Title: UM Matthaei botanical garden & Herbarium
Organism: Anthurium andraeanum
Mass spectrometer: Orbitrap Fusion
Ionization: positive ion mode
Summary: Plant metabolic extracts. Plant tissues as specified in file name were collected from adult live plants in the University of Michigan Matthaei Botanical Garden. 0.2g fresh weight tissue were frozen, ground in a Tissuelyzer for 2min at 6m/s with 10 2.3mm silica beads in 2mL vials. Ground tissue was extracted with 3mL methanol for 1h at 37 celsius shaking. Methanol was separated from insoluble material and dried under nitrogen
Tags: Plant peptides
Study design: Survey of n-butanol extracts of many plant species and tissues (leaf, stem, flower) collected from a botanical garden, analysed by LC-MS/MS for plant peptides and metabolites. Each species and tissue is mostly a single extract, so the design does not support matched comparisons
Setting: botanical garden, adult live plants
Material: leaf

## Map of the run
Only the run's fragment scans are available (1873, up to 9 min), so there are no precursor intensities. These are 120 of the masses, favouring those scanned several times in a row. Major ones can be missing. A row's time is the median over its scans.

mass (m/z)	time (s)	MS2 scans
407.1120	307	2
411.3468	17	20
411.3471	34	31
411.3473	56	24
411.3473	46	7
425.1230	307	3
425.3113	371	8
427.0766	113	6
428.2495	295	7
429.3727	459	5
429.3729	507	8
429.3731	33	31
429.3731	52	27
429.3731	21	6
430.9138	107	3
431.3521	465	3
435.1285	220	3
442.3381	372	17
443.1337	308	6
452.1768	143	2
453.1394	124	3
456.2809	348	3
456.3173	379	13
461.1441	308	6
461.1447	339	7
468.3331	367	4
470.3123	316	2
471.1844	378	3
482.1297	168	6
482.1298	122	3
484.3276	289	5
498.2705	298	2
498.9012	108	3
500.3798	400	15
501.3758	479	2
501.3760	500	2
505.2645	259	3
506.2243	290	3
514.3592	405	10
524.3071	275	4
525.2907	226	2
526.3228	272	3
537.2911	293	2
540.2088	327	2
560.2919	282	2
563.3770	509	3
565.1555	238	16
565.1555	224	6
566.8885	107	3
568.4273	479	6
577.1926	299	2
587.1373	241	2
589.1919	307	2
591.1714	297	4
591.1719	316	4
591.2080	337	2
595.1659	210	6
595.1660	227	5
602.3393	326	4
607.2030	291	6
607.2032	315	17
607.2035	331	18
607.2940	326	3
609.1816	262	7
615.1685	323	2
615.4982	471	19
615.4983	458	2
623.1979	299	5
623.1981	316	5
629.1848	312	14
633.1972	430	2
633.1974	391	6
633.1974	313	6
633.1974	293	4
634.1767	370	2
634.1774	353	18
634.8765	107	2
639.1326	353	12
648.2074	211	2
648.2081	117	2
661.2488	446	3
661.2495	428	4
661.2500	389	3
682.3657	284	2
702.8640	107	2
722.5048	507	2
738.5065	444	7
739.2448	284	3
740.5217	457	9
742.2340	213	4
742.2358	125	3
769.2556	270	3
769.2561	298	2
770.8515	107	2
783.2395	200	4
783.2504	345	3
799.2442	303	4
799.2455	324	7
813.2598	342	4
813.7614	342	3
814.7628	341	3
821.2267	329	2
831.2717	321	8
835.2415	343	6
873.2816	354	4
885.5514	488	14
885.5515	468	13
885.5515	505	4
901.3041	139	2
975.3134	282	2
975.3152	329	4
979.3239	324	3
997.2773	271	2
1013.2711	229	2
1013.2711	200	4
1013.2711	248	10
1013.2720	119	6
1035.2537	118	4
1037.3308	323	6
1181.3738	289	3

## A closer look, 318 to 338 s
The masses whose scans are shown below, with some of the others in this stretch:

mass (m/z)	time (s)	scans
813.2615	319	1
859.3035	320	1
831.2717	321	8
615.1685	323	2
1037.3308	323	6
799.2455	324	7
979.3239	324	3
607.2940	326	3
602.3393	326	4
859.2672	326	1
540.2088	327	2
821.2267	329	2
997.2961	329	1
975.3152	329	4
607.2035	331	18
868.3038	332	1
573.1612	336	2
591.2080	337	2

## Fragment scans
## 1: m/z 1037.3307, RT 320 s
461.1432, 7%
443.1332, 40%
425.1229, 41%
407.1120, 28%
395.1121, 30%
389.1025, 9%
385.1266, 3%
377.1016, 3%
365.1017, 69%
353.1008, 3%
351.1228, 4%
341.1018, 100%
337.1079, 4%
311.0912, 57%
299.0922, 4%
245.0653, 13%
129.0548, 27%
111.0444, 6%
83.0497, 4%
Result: Low-mass fragments fit 129.0548 C6H9O3+, 111.0444 C6H7O2+. Formula: undetermined. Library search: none.

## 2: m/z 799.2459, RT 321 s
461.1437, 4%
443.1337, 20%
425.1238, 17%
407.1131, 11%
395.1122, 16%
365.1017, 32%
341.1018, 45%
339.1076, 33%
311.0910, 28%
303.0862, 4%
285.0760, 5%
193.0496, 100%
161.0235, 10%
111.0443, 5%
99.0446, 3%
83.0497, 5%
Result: Likely formula C39H42O18 ([M+H]+, ion C39H43O18+). Likely class: Flavonoids.
Peaks: 461.1437: C23H25O10+; 443.1337: C23H23O9+; 425.1238: C23H21O8+; 407.1131: C23H19O7+; 395.1122: C22H19O7+; 365.1017: C21H17O6+; 341.1018: C19H17O6+; 339.1076: C16H19O8+; 311.0910: C18H15O5+; 303.0862: C16H15O6+; 285.0760: C16H13O5+; 193.0496: C10H9O4+; 161.0235: C9H5O3+; 111.0443: C6H7O2+; 83.0497: C5H7O+

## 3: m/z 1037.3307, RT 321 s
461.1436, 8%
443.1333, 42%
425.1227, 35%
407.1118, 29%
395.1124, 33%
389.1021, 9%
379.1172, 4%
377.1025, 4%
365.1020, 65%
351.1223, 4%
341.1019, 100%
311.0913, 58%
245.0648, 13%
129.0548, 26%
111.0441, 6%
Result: Low-mass fragments fit 129.0548 C6H9O3+, 111.0441 C6H7O2+. Formula: undetermined. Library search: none.

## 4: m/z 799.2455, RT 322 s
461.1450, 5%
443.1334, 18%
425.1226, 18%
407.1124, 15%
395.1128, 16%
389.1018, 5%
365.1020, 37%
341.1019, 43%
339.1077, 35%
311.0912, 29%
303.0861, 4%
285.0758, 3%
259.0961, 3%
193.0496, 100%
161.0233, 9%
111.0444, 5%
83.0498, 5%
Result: Likely formula C39H42O18 ([M+H]+, ion C39H43O18+). Likely class: Flavonoids.
Peaks: 461.1450: C23H25O10+; 443.1334: C23H23O9+; 425.1226: C23H21O8+; 407.1124: C23H19O7+; 395.1128: C22H19O7+; 389.1018: C23H17O6+; 365.1020: C21H17O6+; 341.1019: C19H17O6+; 339.1077: C16H19O8+; 311.0912: C18H15O5+; 303.0861: C16H15O6+; 193.0496: C10H9O4+; 161.0233: C9H5O3+; 111.0444: C6H7O2+; 83.0498: C5H7O+

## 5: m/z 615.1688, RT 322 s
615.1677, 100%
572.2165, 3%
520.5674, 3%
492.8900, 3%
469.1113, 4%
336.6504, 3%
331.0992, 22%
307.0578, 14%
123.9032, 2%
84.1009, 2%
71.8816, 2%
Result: The ion is C28H32NaO14+. A better scan would help confirm this.
Peaks: 615.1677: C28H32NaO14+ (precursor); 469.1113: C22H22NaO10+; 331.0992: C12H20NaO9+; 307.0578: C16H12NaO5+

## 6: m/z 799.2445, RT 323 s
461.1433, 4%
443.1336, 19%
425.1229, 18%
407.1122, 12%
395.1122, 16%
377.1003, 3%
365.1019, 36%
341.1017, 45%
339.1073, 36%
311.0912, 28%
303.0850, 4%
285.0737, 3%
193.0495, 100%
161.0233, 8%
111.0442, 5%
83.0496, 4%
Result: Likely formula C39H42O18 ([M+H]+, ion C39H43O18+). Likely class: Flavonoids.
Peaks: 461.1433: C23H25O10+; 443.1336: C23H23O9+; 425.1229: C23H21O8+; 407.1122: C23H19O7+; 395.1122: C22H19O7+; 365.1019: C21H17O6+; 341.1017: C19H17O6+; 339.1073: C16H19O8+; 311.0912: C18H15O5+; 193.0495: C10H9O4+; 161.0233: C9H5O3+; 111.0442: C6H7O2+; 83.0496: C5H7O+

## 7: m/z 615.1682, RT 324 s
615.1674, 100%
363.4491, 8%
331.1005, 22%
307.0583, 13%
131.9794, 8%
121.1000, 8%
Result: Likely formula C28H32O14 ([M+Na]+, ion C28H32NaO14+).
Peaks: 615.1674: C28H32NaO14+ (precursor); 331.1005: C12H20NaO9+; 307.0583: C16H12NaO5+

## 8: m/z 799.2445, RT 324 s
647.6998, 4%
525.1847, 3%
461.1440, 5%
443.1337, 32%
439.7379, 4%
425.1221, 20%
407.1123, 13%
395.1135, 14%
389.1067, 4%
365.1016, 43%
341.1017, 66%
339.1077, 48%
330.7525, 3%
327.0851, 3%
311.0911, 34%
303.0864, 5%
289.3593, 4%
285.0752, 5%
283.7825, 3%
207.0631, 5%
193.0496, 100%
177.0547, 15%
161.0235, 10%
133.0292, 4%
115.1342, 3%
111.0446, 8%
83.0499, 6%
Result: Likely formula C39H42O18 ([M+H]+, ion C39H43O18+). Likely class: Flavonoids.
Peaks: 461.1440: C23H25O10+; 443.1337: C23H23O9+; 425.1221: C23H21O8+; 407.1123: C23H19O7+; 395.1135: C22H19O7+; 389.1067: C16H21O11+; 365.1016: C21H17O6+; 341.1017: C19H17O6+; 339.1077: C16H19O8+; 311.0911: C18H15O5+; 303.0864: C16H15O6+; 285.0752: C16H13O5+; 193.0496: C10H9O4+; 177.0547: C10H9O3+; 161.0235: C9H5O3+; 133.0292: C8H5O2+; 111.0446: C6H7O2+; 83.0499: C5H7O+

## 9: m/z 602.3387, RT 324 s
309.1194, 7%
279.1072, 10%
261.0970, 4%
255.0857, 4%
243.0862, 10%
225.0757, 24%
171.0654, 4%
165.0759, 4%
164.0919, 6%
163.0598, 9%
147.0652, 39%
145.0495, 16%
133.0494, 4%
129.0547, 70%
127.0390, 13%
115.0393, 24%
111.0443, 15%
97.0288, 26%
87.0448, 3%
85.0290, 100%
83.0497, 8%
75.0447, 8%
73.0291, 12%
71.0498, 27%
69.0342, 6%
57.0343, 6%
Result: Likely formula C26H48O14 ([M+NH4]+, ion C26H52NO14+).
Peaks: 309.1194: C12H21O9+; 279.1072: C11H19O8+; 243.0862: C11H15O6+; 225.0757: C11H13O5+; 171.0654: C8H11O4+; 165.0759: C6H13O5+; 164.0919: C6H14NO4+; 163.0598: C6H11O5+; 147.0652: C6H11O4+; 145.0495: C6H9O4+; 133.0494: C5H9O4+; 129.0547: C6H9O3+; 127.0390: C6H7O3+; 115.0393: C5H7O3+; 111.0443: C6H7O2+; 97.0288: C5H5O2+; 85.0290: C4H5O2+; 83.0497: C5H7O+; 75.0447: C3H7O2+; 73.0291: C3H5O2+; 71.0498: C4H7O+; 69.0342: C4H5O+; 57.0343: C3H5O+

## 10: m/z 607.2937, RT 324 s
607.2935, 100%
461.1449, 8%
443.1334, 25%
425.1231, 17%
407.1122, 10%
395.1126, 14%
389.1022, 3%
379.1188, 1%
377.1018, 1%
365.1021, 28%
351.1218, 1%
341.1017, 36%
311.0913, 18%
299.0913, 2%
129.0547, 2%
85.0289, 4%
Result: Appears at about the same time as scan 9, and the two masses fit one molecule, C26H48O14, as [M+NH4]+ there and [M+Na]+ here. So this ion is probably C26H48NaO14+.

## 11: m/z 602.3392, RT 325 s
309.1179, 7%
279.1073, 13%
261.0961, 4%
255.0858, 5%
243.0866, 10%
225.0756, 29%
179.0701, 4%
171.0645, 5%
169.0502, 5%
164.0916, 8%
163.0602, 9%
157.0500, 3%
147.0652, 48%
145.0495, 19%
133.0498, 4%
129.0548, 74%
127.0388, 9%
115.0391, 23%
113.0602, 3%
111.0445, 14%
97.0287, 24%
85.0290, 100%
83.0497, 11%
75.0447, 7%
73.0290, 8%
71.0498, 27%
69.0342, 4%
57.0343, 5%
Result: Likely formula C26H48O14 ([M+NH4]+, ion C26H52NO14+).
Peaks: 309.1179: C12H21O9+; 279.1073: C11H19O8+; 255.0858: C12H15O6+; 243.0866: C11H15O6+; 225.0756: C11H13O5+; 179.0701: C10H11O3+; 171.0645: C8H11O4+; 169.0502: C8H9O4+; 164.0916: C6H14NO4+; 163.0602: C6H11O5+; 147.0652: C6H11O4+; 145.0495: C6H9O4+; 133.0498: C5H9O4+; 129.0548: C6H9O3+; 127.0388: C6H7O3+; 115.0391: C5H7O3+; 111.0445: C6H7O2+; 97.0287: C5H5O2+; 85.0290: C4H5O2+; 83.0497: C5H7O+; 75.0447: C3H7O2+; 73.0290: C3H5O2+; 71.0498: C4H7O+; 69.0342: C4H5O+; 57.0343: C3H5O+

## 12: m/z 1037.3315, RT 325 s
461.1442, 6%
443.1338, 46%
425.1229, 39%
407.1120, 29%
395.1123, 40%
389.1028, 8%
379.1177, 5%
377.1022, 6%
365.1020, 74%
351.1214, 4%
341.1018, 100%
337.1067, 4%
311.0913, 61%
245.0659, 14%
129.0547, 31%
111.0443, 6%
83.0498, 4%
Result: Low-mass fragments fit 129.0547 C6H9O3+, 111.0443 C6H7O2+. Formula: undetermined. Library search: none.

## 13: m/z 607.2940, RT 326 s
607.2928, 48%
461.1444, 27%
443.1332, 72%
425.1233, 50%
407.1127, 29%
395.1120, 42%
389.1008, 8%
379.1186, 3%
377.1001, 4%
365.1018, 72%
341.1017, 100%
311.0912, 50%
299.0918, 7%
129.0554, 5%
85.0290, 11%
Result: Elutes with scan 9, and the two masses fit one molecule, C26H48O14, as [M+NH4]+ there and [M+Na]+ here. So this ion is probably C26H48NaO14+.

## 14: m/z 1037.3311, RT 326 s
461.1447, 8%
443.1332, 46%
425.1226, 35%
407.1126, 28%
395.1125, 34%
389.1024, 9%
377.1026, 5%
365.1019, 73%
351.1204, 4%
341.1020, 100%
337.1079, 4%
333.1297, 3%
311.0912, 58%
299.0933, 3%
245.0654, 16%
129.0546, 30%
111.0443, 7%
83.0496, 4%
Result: Low-mass fragments fit 129.0546 C6H9O3+, 111.0443 C6H7O2+. Formula: undetermined. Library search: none.

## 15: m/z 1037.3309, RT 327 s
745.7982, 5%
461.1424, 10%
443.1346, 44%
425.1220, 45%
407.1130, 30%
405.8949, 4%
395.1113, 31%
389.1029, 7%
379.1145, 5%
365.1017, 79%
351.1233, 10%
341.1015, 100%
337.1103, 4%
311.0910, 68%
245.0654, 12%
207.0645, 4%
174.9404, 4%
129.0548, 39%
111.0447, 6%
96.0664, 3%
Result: Low-mass fragments fit 129.0548 C6H9O3+, 111.0447 C6H7O2+. Formula: undetermined. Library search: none.

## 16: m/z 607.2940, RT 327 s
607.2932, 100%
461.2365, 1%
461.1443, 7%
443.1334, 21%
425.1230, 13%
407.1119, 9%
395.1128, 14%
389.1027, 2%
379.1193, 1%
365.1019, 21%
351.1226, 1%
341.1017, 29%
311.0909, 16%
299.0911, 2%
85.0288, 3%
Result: Comes out with scan 9, and together they fit one molecule, C26H48O14, as [M+NH4]+ there and [M+Na]+ here. The ion is then C26H48NaO14+.

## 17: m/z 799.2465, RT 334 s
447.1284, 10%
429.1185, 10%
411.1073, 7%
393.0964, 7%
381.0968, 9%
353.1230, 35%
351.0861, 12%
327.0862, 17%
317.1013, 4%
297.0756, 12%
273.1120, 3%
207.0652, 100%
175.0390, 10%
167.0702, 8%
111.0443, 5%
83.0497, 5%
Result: Likely formula C39H42O18 ([M+H]+, ion C39H43O18+).
Peaks: 447.1284: C22H23O10+; 429.1185: C22H21O9+; 411.1073: C22H19O8+; 393.0964: C22H17O7+; 381.0968: C21H17O7+; 353.1230: C17H21O8+; 351.0861: C20H15O6+; 327.0862: C18H15O6+; 297.0756: C17H13O5+; 207.0652: C11H11O4+; 175.0390: C10H7O3+; 167.0702: C9H11O3+; 111.0443: C6H7O2+; 83.0497: C5H7O+

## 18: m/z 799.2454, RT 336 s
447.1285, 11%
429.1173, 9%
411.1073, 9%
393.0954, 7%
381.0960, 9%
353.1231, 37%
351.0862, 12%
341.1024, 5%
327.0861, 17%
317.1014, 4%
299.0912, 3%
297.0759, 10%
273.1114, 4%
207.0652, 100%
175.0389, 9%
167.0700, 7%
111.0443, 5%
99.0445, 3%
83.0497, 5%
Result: Likely formula C39H42O18 ([M+H]+, ion C39H43O18+). Likely class: Flavonoids.
Peaks: 447.1285: C22H23O10+; 429.1173: C22H21O9+; 411.1073: C22H19O8+; 381.0960: C21H17O7+; 353.1231: C17H21O8+; 351.0862: C20H15O6+; 341.1024: C19H17O6+; 327.0861: C18H15O6+; 317.1014: C17H17O6+; 297.0759: C17H13O5+; 273.1114: C16H17O4+; 207.0652: C11H11O4+; 175.0389: C10H7O3+; 167.0700: C9H11O3+; 111.0443: C6H7O2+; 83.0497: C5H7O+

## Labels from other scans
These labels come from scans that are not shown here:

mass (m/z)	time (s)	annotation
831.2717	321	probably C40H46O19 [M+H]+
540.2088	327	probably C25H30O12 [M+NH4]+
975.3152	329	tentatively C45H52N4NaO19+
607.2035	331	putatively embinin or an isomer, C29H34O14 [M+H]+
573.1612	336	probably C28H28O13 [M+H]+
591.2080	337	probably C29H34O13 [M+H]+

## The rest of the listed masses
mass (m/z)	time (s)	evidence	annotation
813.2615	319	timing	probably [M+H-H2O]+ of the molecule that gives 831.2717 (C40H46O19)
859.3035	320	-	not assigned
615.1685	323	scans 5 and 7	probably C28H32O14 [M+Na]+
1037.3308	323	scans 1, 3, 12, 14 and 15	not assigned
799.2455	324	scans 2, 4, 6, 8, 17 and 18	probably C39H42O18 [M+H]+
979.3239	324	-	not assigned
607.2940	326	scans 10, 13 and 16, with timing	probably [M+Na]+ of the molecule that gives 602.3393 (C26H48O14)
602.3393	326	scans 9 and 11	probably C26H48O14 [M+NH4]+
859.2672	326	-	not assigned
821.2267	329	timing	probably [M+Na]+ of the molecule that gives 799.2455 (C39H42O18)
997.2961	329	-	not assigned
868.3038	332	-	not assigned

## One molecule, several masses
- At 321 s, 2 masses probably come from one molecule, C40H46O19: 831.2717 [M+H]+ and 813.2615 [M+H-H2O]+.
- At 324 s, 2 masses probably come from one molecule, C39H42O18: 799.2455 [M+H]+ and 821.2267 [M+Na]+.
- At 326 s, 2 masses probably come from one molecule, C26H48O14: 602.3393 [M+NH4]+ and 607.2940 [M+Na]+.